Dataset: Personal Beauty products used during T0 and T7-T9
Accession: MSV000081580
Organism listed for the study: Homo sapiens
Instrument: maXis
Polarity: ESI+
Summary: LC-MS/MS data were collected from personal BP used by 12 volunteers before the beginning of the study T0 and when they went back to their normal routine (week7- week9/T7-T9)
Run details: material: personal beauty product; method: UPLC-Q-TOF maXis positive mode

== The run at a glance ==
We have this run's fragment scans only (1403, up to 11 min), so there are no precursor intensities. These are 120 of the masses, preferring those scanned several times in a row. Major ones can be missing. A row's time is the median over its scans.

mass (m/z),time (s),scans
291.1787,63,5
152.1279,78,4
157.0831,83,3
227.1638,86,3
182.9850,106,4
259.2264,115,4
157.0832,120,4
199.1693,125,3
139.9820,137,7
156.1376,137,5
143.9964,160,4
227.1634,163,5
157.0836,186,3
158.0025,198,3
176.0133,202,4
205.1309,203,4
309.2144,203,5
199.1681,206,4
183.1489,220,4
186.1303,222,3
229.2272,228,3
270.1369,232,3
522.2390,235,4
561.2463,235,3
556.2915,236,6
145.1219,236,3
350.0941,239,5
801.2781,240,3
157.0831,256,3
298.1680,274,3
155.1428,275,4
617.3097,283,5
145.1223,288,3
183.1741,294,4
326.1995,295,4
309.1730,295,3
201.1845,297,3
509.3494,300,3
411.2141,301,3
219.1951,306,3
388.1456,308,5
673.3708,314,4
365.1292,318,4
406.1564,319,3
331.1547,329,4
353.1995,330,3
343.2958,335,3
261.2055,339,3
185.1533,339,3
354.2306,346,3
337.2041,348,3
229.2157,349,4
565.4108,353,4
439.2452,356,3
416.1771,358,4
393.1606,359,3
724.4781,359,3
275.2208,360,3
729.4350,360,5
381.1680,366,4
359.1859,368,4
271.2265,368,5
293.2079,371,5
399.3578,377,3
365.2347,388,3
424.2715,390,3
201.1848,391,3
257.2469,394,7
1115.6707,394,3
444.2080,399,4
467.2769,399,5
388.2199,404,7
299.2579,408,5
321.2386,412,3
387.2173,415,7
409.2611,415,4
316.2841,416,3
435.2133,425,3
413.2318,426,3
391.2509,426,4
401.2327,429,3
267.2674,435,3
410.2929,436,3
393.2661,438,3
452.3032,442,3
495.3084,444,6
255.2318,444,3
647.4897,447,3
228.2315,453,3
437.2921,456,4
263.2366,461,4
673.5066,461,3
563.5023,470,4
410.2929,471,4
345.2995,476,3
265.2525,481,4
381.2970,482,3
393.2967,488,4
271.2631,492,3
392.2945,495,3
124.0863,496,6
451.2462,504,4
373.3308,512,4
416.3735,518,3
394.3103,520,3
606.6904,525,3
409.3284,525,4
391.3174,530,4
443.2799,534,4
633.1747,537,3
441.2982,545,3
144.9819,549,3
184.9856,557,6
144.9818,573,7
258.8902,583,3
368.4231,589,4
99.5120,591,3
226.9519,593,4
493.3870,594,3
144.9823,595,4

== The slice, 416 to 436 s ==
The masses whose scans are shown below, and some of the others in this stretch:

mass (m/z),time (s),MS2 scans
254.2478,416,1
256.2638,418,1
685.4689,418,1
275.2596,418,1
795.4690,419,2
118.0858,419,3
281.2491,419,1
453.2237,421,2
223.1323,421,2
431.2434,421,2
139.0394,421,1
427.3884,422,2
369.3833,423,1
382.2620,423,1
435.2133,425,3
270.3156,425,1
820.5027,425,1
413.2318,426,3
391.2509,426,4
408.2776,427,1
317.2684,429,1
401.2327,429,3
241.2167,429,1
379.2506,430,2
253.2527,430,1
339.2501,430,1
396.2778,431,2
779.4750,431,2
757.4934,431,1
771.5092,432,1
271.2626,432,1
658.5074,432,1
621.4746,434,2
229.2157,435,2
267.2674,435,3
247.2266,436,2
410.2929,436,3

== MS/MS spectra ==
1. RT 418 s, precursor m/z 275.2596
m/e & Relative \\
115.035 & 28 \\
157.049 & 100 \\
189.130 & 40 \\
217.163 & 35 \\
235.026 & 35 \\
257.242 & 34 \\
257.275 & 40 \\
Composition C16H35O3+; not identified further. A better scan would help confirm this. Much of the strong signal is not assigned to this ion.

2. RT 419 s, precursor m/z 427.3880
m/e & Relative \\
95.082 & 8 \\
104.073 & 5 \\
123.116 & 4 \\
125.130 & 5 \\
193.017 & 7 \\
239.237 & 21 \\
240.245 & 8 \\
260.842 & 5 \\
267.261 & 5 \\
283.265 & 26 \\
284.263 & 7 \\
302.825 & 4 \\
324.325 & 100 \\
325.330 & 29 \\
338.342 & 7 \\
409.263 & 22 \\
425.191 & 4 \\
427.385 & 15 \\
Tentatively carboxymethyl-dimethyl-[3-(octadecanoylamino)propyl]azanium, CCCCCCCCCCCCCCCCCC(=O)NCCC[N+](C)(C)CC(=O)[O-] or a related isomer (C25H50N2O3, [M+H]+). Class: Carboxylic acids and derivatives.
Peak formulas, by exact mass: 427.385 = C25H51N2O3+ (precursor); 338.342 = C22H44NO+ (loss of C3H7NO2); 324.325 = C21H42NO+ (loss of C4H9NO2); 283.265 = C18H35O2+ (loss of C7H16N2O); 239.237 = C16H31O+ (loss of C9H20N2O2); 123.116 = C9H15+

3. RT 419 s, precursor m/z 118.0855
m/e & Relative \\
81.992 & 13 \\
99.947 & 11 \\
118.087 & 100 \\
Tentative composition C5H12NO2+. A better scan would help confirm this.

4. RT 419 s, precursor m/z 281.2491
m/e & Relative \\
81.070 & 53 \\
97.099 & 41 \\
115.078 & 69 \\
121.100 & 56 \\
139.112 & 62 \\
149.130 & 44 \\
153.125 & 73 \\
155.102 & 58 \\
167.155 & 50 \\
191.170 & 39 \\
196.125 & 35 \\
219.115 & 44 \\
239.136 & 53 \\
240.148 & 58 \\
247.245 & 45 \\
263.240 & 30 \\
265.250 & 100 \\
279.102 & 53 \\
Tentative composition C18H33O2+. Much of the strong signal is not assigned to this ion.

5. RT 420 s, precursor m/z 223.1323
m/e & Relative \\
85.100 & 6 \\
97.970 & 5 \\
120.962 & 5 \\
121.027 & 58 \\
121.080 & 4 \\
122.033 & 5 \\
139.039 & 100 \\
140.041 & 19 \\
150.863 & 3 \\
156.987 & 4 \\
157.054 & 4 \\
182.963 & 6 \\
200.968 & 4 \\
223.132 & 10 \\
C13H19O3+; most likely C13H18O3 as [M+H]+. No structure assigned. A better scan would help confirm this.
Peak formulas, by exact mass: 223.132 = C13H19O3+ (precursor); 139.039 = C7H7O3+ (loss of C6H12); 121.027 = C7H5O2+ (loss of C6H14O); 85.100 = C6H13+ (loss of C7H6O3)
Structure candidates for C13H18O3 [M+H]+, most likely first: Hexyl salicylate, CCCCCCOC(=O)c1ccccc1O, p=0.37; Hexylparaben, CCCCCCOC(=O)c1ccc(O)cc1, p=0.15; ethyl 4-butoxybenzoate, CCCCOc1ccc(C(=O)OCC)cc1, p=0.03; other, p=0.45

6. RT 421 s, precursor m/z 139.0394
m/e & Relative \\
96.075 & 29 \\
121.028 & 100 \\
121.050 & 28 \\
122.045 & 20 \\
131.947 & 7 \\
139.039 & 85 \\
C7H7O3+; most likely C7H6O3 as [M+H]+. No structure assigned.
Peak formulas, by exact mass: 139.039 = C7H7O3+ (precursor); 121.028 = C7H5O2+ (loss of H2O)
Structure candidates for C7H6O3 [M+H]+, most likely first: Salicylic acid, O=C(O)c1ccccc1O, p=0.26; other, p=0.74

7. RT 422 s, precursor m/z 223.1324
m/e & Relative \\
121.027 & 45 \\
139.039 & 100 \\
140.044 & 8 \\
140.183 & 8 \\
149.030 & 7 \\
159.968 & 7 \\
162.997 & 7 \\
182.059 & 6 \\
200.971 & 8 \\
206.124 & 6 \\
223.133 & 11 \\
C13H19O3+; most likely C13H18O3 as [M+H]+. No structure assigned. A better scan would help confirm this.
Peak formulas, by exact mass: 223.133 = C13H19O3+ (precursor); 139.039 = C7H7O3+ (loss of C6H12); 121.027 = C7H5O2+ (loss of C6H14O)
Structure candidates for C13H18O3 [M+H]+, most likely first: Hexyl salicylate, CCCCCCOC(=O)c1ccccc1O, p=0.37; Hexylparaben, CCCCCCOC(=O)c1ccc(O)cc1, p=0.15; ethyl 4-butoxybenzoate, CCCCOc1ccc(C(=O)OCC)cc1, p=0.03; other, p=0.45

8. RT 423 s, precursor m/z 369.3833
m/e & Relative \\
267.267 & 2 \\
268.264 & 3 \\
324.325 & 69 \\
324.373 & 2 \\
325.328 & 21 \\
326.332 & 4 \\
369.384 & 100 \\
Tentative composition C23H49N2O+. A better scan would help confirm this.
Peak formulas, by exact mass: 369.384 = C23H49N2O+ (precursor); 324.325 = C21H42NO+ (loss of C2H7N); 268.264 = C17H34NO+ (loss of C6H15N)
Structure candidates for C23H48N2O [M+H]+, most likely first: Stearamidopropyl dimethylamine, CCCCCCCCCCCCCCCCCC(=O)NCCCN(C)C, p=0.22; N-[3-(dimethylamino)propyl]-16-methylheptadecanamide, CC(C)CCCCCCCCCCCCCCC(=O)NCCCN(C)C, p=0.11; other, p=0.67

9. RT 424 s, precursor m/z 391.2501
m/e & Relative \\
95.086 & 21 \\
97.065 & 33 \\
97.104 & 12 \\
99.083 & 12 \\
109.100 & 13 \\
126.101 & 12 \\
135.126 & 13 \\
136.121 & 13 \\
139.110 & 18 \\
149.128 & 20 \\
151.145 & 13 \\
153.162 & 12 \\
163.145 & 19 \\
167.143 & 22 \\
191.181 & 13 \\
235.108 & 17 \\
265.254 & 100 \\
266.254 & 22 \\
Tentative composition C20H39O5S+. Much of the strong signal is not assigned to this ion.

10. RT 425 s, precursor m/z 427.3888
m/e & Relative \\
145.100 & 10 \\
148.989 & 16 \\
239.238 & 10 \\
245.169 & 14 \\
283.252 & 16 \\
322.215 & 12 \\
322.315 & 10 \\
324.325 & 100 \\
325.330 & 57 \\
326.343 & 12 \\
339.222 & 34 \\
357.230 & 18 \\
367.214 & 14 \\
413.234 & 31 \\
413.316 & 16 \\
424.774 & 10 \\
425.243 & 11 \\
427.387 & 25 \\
Tentative composition C25H51N2O3+. Much of the strong signal is not assigned to this ion.

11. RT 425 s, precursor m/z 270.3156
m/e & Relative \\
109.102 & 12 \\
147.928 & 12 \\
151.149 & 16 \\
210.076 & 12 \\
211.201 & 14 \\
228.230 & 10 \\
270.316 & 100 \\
Tentative composition C18H40N+.

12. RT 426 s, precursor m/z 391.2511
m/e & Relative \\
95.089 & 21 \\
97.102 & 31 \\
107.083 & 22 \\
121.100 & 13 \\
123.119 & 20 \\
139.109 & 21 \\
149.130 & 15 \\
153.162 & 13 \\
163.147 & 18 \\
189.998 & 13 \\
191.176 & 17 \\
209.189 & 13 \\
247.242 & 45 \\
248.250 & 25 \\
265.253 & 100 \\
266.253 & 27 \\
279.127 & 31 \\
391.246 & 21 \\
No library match. No formula scored well. Fragments with one fitting formula: 97.102 C7H13+.

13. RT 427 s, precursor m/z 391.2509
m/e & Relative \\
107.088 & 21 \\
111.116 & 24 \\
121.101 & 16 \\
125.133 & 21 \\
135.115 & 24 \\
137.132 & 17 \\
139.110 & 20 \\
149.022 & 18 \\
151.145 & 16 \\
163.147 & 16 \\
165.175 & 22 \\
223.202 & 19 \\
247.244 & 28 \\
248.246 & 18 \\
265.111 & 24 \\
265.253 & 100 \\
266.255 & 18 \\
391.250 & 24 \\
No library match. No formula scored well. Fragments with one fitting formula: 125.133 C9H17+, 111.116 C8H15+.

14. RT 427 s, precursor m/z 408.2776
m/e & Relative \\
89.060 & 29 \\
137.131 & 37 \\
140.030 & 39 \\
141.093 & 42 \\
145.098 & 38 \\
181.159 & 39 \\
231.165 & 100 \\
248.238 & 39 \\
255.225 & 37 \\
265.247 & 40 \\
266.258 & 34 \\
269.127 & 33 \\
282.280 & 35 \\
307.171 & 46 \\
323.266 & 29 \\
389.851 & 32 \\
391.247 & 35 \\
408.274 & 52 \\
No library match. No formula scored well. Fragments with one fitting formula: 89.060 C4H9O2+. Possible markers: 89.060 (polyethylene glycol unit).

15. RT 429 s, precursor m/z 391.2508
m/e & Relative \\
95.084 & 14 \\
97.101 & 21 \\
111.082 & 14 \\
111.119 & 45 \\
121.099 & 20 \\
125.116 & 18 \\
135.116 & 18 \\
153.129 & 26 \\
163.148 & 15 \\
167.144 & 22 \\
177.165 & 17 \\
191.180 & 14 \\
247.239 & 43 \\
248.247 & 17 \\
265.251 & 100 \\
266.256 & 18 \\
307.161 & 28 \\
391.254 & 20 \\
Tentative composition C20H39O5S+. Class: Fatty Acyls.
Peak formulas, by exact mass: 391.254 = C20H39O5S+ (precursor); 265.251 = C18H33O+ (loss of C2H6O4S); 191.180 = C14H23+; 177.165 = C13H21+; 167.144 = C11H19O+; 163.148 = C12H19+; 153.129 = C10H17O+; 135.116 = C10H15+; 111.082 = C7H11O+; 97.101 = C7H13+; 95.084 = C7H11+

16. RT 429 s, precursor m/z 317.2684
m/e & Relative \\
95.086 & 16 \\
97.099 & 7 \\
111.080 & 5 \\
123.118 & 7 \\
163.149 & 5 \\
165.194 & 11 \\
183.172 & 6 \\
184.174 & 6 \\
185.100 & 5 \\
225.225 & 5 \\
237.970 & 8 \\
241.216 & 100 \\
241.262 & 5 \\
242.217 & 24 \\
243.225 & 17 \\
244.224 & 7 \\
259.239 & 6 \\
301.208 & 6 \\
Tentative composition C18H37O4+.
Peak formulas, by exact mass: 241.216 = C15H29O2+ (loss of C3H8O2); 163.149 = C12H19+; 123.118 = C9H15+; 111.080 = C7H11O+; 95.086 = C7H11+
Structure candidates for C18H36O4 [M+H]+, most likely first: 2-(2-hydroxypropoxy)propyl dodecanoate, CCCCCCCCCCCC(=O)OCC(C)OCC(C)O, p=0.10; 2-(3-hydroxypropoxy)propyl dodecanoate, CCCCCCCCCCCC(=O)OCC(C)OCCCO, p=0.04; other, p=0.86

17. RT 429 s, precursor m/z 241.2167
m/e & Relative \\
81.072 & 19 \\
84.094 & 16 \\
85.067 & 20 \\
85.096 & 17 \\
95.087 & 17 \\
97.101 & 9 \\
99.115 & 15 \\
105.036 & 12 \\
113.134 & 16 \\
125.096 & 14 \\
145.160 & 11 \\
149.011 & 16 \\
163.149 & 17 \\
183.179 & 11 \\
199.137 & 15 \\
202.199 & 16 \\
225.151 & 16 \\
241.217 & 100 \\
Composition C15H29O2+; not identified further. A better scan would help confirm this. Much of the strong signal is not assigned to this ion.

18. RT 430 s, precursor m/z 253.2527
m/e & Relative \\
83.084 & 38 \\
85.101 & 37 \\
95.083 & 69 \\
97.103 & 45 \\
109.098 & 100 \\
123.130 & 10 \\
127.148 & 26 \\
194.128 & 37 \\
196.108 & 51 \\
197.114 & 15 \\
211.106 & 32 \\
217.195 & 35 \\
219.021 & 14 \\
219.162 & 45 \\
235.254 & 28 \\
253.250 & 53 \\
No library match. No formula scored well. Fragments with one fitting formula: 127.148 C9H19+, 85.101 C6H13+.

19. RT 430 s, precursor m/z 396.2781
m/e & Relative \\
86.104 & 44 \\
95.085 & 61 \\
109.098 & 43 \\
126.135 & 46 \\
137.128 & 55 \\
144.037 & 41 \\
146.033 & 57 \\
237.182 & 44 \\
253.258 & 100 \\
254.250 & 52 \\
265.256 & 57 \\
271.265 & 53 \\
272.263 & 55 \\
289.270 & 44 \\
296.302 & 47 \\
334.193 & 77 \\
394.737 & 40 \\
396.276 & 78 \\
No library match. No formula scored well. Fragments with one fitting formula: 95.085 C7H11+.

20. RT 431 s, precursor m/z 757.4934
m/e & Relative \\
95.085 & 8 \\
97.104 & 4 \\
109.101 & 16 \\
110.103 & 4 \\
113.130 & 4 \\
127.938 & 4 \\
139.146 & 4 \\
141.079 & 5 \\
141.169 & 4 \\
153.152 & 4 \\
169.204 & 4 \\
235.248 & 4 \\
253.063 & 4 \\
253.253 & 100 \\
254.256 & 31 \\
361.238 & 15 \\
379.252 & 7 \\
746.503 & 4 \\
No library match. No formula scored well. Fragments with one fitting formula: 109.101 C8H13+, 95.085 C7H11+.

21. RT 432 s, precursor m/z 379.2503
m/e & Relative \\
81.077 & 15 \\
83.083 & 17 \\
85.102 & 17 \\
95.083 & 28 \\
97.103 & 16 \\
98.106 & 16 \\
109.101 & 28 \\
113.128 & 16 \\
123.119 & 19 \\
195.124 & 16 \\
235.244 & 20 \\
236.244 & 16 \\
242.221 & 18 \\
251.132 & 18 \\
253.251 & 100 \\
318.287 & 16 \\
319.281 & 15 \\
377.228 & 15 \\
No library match. Tentative formulas, best first: C19H39O5S+ 0.10. Fragments with one fitting formula: 85.102 C6H13+.

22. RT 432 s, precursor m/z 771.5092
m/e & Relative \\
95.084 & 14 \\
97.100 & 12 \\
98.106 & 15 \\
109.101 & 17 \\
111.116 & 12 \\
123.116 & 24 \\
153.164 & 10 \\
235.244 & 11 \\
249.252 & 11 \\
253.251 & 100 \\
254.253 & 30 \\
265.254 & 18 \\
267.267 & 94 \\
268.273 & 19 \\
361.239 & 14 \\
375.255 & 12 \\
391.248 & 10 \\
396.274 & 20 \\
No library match. No formula scored well. Fragments with one fitting formula: 153.164 C11H21+, 111.116 C8H15+, 97.100 C7H13+.

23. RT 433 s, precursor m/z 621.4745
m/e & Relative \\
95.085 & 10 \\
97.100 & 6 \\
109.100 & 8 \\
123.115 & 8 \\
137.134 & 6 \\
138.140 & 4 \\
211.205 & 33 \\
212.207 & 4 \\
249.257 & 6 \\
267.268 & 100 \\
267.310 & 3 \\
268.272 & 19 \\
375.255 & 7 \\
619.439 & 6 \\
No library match. Tentative formulas, best first: C37H65O7+ 0.44. Fragments with one fitting formula: 137.134 C10H17+, 97.100 C7H13+.

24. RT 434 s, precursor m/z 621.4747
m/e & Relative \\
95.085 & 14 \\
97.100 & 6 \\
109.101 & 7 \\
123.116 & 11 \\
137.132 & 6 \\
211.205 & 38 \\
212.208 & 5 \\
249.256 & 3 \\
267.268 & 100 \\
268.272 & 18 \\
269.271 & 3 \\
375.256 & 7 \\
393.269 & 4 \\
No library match. Tentative formulas, best first: C37H65O7+ 0.47. Fragments with one fitting formula: 97.100 C7H13+.

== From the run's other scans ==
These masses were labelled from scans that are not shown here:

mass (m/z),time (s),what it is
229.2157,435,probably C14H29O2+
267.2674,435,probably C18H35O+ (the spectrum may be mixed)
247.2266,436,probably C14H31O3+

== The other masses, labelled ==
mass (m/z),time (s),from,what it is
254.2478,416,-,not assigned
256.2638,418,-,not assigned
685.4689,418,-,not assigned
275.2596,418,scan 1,probably C16H35O3+ (the spectrum may be mixed)
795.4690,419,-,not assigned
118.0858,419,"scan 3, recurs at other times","tentatively C5H12NO2+ (perhaps background, or a peak's tail)"
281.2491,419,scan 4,tentatively C18H33O2+ (the spectrum may be mixed)
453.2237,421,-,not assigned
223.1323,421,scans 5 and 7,probably C13H18O3 [M+H]+
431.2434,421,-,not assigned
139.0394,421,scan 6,probably C7H6O3 [M+H]+
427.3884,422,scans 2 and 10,"tentatively carboxymethyl-dimethyl-[3-(octadecanoylamino)propyl]azanium or an isomer, C25H50N2O3 [M+H]+, usually a lab contaminant"
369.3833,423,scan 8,tentatively C23H49N2O+
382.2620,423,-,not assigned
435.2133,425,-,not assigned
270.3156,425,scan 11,tentatively C18H40N+
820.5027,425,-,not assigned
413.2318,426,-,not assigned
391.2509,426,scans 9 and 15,tentatively C20H39O5S+ (the spectrum may be mixed)
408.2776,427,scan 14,not assigned
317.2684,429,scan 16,tentatively C18H37O4+
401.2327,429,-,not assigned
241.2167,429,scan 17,probably C15H29O2+ (the spectrum may be mixed)
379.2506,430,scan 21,not assigned
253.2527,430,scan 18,not assigned
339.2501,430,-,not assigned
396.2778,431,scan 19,not assigned
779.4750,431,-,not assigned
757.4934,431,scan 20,not assigned
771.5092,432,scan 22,not assigned
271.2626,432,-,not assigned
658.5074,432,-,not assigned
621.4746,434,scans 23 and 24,not assigned
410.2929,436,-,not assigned